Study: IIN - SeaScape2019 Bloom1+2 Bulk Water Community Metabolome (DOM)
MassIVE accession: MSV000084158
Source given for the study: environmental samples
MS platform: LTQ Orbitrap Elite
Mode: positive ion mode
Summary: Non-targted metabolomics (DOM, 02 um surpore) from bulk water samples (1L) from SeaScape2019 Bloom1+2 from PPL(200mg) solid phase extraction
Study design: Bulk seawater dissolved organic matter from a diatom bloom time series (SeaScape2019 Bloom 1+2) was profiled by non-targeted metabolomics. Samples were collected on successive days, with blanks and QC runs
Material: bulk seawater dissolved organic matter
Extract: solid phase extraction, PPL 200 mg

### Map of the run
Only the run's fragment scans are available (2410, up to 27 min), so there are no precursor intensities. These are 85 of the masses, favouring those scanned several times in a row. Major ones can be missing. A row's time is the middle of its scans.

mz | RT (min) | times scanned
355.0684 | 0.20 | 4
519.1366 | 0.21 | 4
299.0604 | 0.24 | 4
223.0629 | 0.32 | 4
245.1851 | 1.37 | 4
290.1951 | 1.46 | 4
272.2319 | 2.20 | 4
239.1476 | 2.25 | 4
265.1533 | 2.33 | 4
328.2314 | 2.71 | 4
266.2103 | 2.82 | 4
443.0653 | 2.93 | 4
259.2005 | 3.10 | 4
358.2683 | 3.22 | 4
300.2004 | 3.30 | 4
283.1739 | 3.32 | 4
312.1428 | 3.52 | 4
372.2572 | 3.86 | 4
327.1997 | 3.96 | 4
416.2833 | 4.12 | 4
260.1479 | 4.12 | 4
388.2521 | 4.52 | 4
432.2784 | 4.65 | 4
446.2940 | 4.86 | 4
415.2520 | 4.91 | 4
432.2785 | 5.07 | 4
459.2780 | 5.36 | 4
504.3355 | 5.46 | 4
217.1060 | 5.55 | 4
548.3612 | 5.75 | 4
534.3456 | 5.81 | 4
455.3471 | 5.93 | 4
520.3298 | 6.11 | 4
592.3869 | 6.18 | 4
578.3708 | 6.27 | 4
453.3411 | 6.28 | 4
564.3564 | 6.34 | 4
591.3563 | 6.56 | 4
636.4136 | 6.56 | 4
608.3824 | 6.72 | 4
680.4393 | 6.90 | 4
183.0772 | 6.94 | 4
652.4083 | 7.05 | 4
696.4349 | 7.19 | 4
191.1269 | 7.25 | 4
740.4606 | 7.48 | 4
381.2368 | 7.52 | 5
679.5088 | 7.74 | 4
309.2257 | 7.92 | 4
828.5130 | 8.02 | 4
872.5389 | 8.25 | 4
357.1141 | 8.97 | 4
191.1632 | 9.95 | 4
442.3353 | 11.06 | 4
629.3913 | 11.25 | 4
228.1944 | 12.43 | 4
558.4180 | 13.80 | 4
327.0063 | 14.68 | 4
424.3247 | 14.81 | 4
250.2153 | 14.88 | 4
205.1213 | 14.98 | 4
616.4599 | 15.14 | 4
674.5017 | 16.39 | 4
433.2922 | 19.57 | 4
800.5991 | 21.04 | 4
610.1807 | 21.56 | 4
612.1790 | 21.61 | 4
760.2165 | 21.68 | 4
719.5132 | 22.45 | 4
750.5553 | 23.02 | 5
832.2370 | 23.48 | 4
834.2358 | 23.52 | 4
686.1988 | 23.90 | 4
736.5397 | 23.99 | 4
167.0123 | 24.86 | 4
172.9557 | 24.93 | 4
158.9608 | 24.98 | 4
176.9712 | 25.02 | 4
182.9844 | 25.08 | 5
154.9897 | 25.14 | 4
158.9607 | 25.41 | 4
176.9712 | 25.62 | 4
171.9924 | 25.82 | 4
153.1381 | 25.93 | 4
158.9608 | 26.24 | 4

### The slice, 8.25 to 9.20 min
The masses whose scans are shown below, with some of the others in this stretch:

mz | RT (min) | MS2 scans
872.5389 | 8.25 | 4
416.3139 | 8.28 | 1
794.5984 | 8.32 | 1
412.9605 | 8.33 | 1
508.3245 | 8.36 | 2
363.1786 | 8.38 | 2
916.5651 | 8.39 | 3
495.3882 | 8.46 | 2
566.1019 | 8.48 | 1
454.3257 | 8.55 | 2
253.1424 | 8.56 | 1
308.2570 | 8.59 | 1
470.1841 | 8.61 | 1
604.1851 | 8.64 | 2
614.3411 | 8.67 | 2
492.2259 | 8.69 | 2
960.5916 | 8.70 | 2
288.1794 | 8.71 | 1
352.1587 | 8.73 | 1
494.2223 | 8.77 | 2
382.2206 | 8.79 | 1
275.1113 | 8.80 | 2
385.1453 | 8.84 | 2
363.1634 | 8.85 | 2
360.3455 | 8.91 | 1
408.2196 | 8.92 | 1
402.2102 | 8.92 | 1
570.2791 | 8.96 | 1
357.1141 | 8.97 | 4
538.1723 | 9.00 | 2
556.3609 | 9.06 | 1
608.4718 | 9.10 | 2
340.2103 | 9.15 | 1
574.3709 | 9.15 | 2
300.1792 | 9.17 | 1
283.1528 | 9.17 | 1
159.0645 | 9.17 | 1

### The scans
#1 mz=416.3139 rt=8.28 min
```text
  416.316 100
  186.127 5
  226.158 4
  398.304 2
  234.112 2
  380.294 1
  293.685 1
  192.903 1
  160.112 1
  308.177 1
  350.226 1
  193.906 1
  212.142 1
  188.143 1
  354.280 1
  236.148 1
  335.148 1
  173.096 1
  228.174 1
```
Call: Ion formula C26H42NO3+; adduct and structure open. (p = 1.00).
Peak assignments: 160.112 C11H14N+; 173.096 C12H13O+; 186.127 C13H16N+; 188.143 C13H18N+; 212.142 C15H18N+; 226.158 C16H20N+ loss of C10H22O3; 228.174 C16H22N+ loss of C10H20O3; 234.112 C13H16NO3+ loss of C13H26; 380.294 C26H38NO+ loss of 2 H2O; 398.304 C26H40NO2+ loss of H2O; 416.316 C26H42NO3+ (precursor)

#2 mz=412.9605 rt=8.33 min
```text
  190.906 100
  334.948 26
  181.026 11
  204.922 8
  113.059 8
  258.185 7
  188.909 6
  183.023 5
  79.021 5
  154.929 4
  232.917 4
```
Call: Reads as inorganic or metal-containing ion. (p = 0.80)

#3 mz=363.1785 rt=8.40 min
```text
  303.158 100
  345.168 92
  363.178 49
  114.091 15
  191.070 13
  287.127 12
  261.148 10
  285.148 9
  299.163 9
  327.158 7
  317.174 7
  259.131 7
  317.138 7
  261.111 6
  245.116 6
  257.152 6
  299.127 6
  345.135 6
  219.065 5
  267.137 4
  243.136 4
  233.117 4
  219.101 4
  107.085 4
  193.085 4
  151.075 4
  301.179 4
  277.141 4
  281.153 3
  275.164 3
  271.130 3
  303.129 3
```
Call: C20H27O6+; most likely C20H26O6 as [M+H]+. No structure assigned. (p = 0.96).
Peak assignments: 107.085 C8H11+; 191.070 C11H11O3+ loss of C9H16O3; 219.065 C12H11O4+ loss of C8H16O2; 219.101 C13H15O3+ loss of C7H12O3; 233.117 C14H17O3+ loss of C6H10O3; 245.116 C15H17O3+ loss of C5H10O3; 257.152 C17H21O2+ loss of C3H6O4; 259.131 C16H19O3+ loss of C4H8O3; 261.111 C15H17O4+ loss of C5H10O2; 261.148 C16H21O3+ loss of C4H6O3; 267.137 C18H19O2+; 285.148 C18H21O3+ loss of C2H6O3; 287.127 C17H19O4+ loss of C3H8O2; 299.127 C18H19O4+; 299.163 C19H23O3+ loss of CH2O2 + H2O; 303.158 C18H23O4+ loss of C2H4O2; 317.138 C18H21O5+ loss of C2H6O; 317.174 C19H25O4+ loss of CH2O2; 327.158 C20H23O4+ loss of 2 H2O; 345.168 C20H25O5+ loss of H2O; 363.178 C20H27O6+ (precursor)

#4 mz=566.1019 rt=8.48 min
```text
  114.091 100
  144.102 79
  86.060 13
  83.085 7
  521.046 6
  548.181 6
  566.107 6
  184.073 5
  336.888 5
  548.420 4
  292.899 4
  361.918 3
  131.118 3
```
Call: By mass alone: 144.102 C7H14NO2+, 114.091 C6H12NO+, 86.060 C4H8NO+, 83.085 C6H11+.

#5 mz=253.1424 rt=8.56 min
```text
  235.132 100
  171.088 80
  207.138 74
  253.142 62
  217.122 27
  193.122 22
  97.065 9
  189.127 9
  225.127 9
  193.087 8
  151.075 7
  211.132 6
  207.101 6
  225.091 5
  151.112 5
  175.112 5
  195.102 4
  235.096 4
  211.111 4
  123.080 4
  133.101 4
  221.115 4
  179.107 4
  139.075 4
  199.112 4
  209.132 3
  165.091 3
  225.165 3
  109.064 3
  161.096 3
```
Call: C14H21O4+; most likely C14H20O4 as [M+H]+. No structure assigned. (p = 0.91).
Peak assignments: 97.065 C6H9O+ loss of C8H12O3; 151.075 C9H11O2+ loss of C5H10O2; 151.112 C10H15O+ loss of C4H6O3; 175.112 C12H15O+ loss of C2H6O3; 189.127 C13H17O+ loss of CH2O2 + H2O; 193.122 C12H17O2+ loss of C2H4O2; 195.102 C11H15O3+ loss of C3H6O; 207.101 C12H15O3+ loss of C2H6O; 207.138 C13H19O2+ loss of CH2O2; 211.132 C12H19O3+ loss of C2H2O; 217.122 C14H17O2+ loss of 2 H2O; 235.132 C14H19O3+ loss of H2O; 253.142 C14H21O4+ (precursor)

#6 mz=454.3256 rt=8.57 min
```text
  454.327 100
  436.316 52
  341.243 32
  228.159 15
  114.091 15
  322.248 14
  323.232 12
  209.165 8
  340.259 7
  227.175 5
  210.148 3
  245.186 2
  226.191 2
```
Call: C24H44N3O5+; most likely C24H43N3O5 as [M+H]+. No structure assigned. (p = 0.89).
Peak assignments: 114.091 C6H12NO+; 209.165 C12H21N2O+; 210.148 C12H20NO2+; 227.175 C12H23N2O2+; 228.159 C12H22NO3+; 322.248 C18H32N3O2+ loss of C6H12O3; 323.232 C18H31N2O3+ loss of C6H13NO2; 340.259 C18H34N3O3+ loss of C6H10O2; 341.243 C18H33N2O4+ loss of C6H11NO; 436.316 C24H42N3O4+ loss of H2O; 454.327 C24H44N3O5+ (precursor)
Possible structures for C24H43N3O5 [M+H]+ (probability): O=C1CCCCCNC(=O)CCCCCOC(=O)CCCCCNC(=O)CCCCCN1 (in silico): 19%; none of these: 81%

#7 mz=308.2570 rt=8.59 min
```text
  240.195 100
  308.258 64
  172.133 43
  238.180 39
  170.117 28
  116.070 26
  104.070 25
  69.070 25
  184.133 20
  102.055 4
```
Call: Ion formula C19H34NO2+; adduct and structure open. (p = 1.00).
Peak assignments: 69.070 C5H9+; 104.070 C4H10NO2+; 116.070 C5H10NO2+ loss of C14H24; 170.117 C9H16NO2+ loss of C10H18; 172.133 C9H18NO2+ loss of C10H16; 184.133 C10H18NO2+ loss of C9H16; 238.180 C14H24NO2+ loss of C5H10; 240.195 C14H26NO2+ loss of C5H8; 308.258 C19H34NO2+ (precursor)

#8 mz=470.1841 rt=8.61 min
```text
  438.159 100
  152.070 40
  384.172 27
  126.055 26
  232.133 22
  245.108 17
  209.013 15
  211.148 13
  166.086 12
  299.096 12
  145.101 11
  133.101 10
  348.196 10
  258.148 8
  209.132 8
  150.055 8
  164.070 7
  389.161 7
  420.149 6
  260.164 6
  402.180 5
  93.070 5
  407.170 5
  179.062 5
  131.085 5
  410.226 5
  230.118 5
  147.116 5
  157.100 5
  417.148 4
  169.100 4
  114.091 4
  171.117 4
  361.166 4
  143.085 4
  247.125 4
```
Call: Precursor loses CH4O to 438.159. By mass alone: 166.086 C9H12NO2+, 152.070 C8H10NO2+, 145.101 C11H13+, 133.101 C10H13+, 126.055 C6H8NO2+, 93.070 C7H9+.

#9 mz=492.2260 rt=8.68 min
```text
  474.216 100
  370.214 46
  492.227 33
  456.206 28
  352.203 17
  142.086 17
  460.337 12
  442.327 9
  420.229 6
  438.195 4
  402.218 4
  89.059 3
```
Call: Level 4: C29H35NO4P+.
Peak assignments: 474.216 C29H33NO3P+ loss of H2O; 492.227 C29H35NO4P+ (precursor)

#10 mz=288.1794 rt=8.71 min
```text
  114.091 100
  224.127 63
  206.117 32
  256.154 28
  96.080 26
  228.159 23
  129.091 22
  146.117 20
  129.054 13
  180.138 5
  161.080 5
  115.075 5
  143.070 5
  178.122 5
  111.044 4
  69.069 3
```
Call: Ion formula C14H26NO5+; adduct and structure open. (p = 1.00). Class: Fatty Acyls.
Peak assignments: 96.080 C6H10N+ loss of C8H16O5; 114.091 C6H12NO+ loss of C8H14O4; 115.075 C6H11O2+ loss of C8H15NO3; 129.054 C6H9O3+ loss of C8H17NO2; 129.091 C7H13O2+ loss of C7H13NO3; 143.070 C7H11O3+ loss of C7H15NO2; 146.117 C7H16NO2+ loss of C7H10O3; 161.080 C7H13O4+ loss of C7H13NO; 178.122 C11H16NO+; 180.138 C11H18NO+ loss of C3H8O4; 206.117 C12H16NO2+; 224.127 C12H18NO3+; 228.159 C12H22NO3+ loss of C2H4O2; 256.154 C13H22NO4+ loss of CH4O

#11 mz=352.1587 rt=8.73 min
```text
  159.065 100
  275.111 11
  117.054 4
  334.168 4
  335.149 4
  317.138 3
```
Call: C14H26NO9+; most likely C14H22O9 as [M+NH4]+. No structure assigned. (p = 0.98).
Peak assignments: 117.054 C5H9O3+; 159.065 C7H11O4+ loss of C7H15NO5; 275.111 C12H19O7+ loss of C2H7NO2
Possible structures for C14H22O9 [M+NH4]+ (probability): [2-acetyloxy-3-(2,3-diacetyloxypropoxy)propyl] acetate, CC(=O)OCC(COCC(COC(C)=O)OC(C)=O)OC(C)=O: 45%; CC(=O)OCC(COC(C)=O)OC(COC(C)=O)COC(C)=O: 13%; CC(=O)OCC(COC(C)=O)OCC(COC(C)=O)OC(C)=O: 9%; none of these: 33%

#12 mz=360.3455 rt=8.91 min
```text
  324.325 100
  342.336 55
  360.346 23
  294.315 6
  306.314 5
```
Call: C21H46NO3+; most likely C21H45NO3 as [M+H]+. No structure assigned. (p = 0.98).
Peak assignments: 294.315 C20H40N+; 306.314 C21H40N+ loss of 3 H2O; 324.325 C21H42NO+ loss of 2 H2O; 342.336 C21H44NO2+ loss of H2O; 360.346 C21H46NO3+ (precursor)

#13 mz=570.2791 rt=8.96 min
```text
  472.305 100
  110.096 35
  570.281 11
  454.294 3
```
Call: Precursor loses H3PO4 to 472.305. By mass alone: 110.096 C7H12N+.

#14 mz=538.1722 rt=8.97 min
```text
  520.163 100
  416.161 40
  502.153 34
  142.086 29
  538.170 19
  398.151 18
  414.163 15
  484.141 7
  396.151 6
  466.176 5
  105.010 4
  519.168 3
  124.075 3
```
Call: Precursor loses H2O to 520.163, 2 H2O to 502.153. By mass alone: 142.086 C7H12NO2+.

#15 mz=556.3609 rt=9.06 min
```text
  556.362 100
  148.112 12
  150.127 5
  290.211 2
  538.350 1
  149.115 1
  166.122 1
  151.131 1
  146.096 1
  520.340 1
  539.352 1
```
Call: Level 4: C33H50NO6+.
Peak assignments: 146.096 C10H12N+; 148.112 C10H14N+; 150.127 C10H16N+; 166.122 C10H16NO+; 290.211 C18H28NO2+; 520.340 C33H46NO4+ loss of 2 H2O; 538.350 C33H48NO5+ loss of H2O; 556.362 C33H50NO6+ (precursor)

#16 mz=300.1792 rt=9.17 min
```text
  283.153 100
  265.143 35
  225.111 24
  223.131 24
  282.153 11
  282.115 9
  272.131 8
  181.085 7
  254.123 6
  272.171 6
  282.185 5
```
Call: C15H26NO5+; most likely C15H22O5 as [M+NH4]+. No structure assigned. (p = 0.90).
Peak assignments: 181.085 C10H13O3+ loss of C5H13NO2; 223.131 C13H19O3+ loss of C2H7NO2; 225.111 C12H17O4+ loss of C3H9NO; 265.143 C15H21O4+ loss of H2O + NH3; 283.153 C15H23O5+ loss of NH3
Possible structures for C15H22O5 [M+NH4]+ (probability): 3,4-dimethyl-5-carboxyethyl-2-furanhexanoic acid, Cc1c(CCCCCC(=O)O)oc(CCC(=O)O)c1C: 22%; none of these: 78%

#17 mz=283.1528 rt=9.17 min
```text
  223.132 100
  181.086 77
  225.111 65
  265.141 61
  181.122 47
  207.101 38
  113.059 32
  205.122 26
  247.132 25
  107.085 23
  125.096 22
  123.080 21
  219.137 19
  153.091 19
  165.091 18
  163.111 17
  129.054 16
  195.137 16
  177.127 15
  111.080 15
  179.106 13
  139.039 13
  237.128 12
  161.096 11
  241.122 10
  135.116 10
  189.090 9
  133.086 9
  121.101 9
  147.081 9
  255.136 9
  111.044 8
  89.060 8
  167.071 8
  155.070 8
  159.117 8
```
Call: Appears at about the same time as scan 16, and the two masses fit one molecule, C15H22O5, as [M+NH4]+ there and [M+H]+ here. That would make the ion C15H23O5+.
Peak assignments: 89.060 C4H9O2+ loss of C11H14O3; 107.085 C8H11+ loss of C7H12O5; 111.044 C6H7O2+ loss of C9H16O3; 111.080 C7H11O+ loss of C8H12O4; 113.059 C6H9O2+ loss of C9H14O3; 121.101 C9H13+ loss of C6H10O5; 123.080 C8H11O+ loss of C7H12O4; 125.096 C8H13O+ loss of C7H10O4; 129.054 C6H9O3+ loss of C9H14O2; 133.086 C6H13O3+ loss of C9H10O2; 135.116 C10H15+ loss of C5H8O5; 139.039 C7H7O3+ loss of C8H16O2; 147.081 C10H11O+ loss of C5H12O4; 153.091 C9H13O2+ loss of C6H10O3; 155.070 C8H11O3+ loss of C7H12O2; 159.117 C12H15+ loss of C3H8O5; 161.096 C11H13O+ loss of C4H10O4; 163.111 C11H15O+ loss of C4H8O4; 165.091 C10H13O2+ loss of C5H10O3; 167.071 C9H11O3+ loss of C6H12O2; 177.127 C12H17O+ loss of C3H6O4; 179.106 C11H15O2+ loss of C4H8O3; 181.086 C10H13O3+ loss of C5H10O2; 181.122 C11H17O2+ loss of C4H6O3; 189.090 C12H13O2+; 195.137 C12H19O2+ loss of C3H4O3; 205.122 C13H17O2+ loss of C2H6O3; 207.101 C12H15O3+ loss of C3H8O2; 219.137 C14H19O2+ loss of CH2O2 + H2O; 223.132 C13H19O3+ loss of C2H4O2; 225.111 C12H17O4+ loss of C3H6O; 247.132 C15H19O3+ loss of 2 H2O

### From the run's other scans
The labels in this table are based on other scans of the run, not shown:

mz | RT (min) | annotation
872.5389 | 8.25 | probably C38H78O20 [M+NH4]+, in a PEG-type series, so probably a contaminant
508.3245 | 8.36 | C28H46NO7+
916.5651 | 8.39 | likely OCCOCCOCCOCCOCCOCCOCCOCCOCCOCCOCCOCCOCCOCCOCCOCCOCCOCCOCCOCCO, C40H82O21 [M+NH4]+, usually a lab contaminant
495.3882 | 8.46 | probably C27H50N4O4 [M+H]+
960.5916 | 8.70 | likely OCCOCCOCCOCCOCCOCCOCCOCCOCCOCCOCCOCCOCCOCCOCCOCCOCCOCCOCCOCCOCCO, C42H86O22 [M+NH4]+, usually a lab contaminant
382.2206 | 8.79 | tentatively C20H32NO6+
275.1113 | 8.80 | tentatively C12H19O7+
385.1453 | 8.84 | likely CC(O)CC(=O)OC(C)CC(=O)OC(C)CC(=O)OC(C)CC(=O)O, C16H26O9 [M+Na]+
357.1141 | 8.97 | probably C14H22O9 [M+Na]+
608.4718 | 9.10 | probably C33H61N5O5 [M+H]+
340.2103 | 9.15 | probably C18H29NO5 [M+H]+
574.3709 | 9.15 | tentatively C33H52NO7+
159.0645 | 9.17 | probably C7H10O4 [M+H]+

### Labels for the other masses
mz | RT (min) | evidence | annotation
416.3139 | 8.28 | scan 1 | C26H42NO3+
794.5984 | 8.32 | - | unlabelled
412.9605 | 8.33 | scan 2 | probably an inorganic or metal-containing ion
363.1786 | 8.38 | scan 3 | probably C20H26O6 [M+H]+
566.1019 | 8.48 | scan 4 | unlabelled
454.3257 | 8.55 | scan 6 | probably C24H43N3O5 [M+H]+
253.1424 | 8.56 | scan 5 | probably C14H20O4 [M+H]+
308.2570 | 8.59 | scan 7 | C19H34NO2+
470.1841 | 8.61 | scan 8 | unlabelled
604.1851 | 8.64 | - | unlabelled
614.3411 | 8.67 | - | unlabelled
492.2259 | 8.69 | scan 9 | C29H35NO4P+
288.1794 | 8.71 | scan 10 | C14H26NO5+
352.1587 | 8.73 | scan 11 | probably C14H22O9 [M+NH4]+
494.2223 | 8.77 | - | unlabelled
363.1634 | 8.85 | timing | probably [M+H]+ of the molecule that gives 385.1453 (C16H26O9)
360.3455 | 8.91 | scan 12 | probably C21H45NO3 [M+H]+
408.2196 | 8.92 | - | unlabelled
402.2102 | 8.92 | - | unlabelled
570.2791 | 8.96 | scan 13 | unlabelled
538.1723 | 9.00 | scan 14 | unlabelled
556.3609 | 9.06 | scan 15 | C33H50NO6+
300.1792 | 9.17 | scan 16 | probably C15H22O5 [M+NH4]+
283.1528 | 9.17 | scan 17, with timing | probably [M+H]+ of the molecule that gives 300.1792 (C15H22O5)

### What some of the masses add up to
- At 8.84 min, 2 masses probably come from one molecule, likely CC(O)CC(=O)OC(C)CC(=O)OC(C)CC(=O)OC(C)CC(=O)O (C16H26O9): 385.1453 [M+Na]+ and 363.1634 [M+H]+.
- At 9.17 min, 2 masses probably come from one molecule, C15H22O5: 300.1792 [M+NH4]+ and 283.1528 [M+H]+.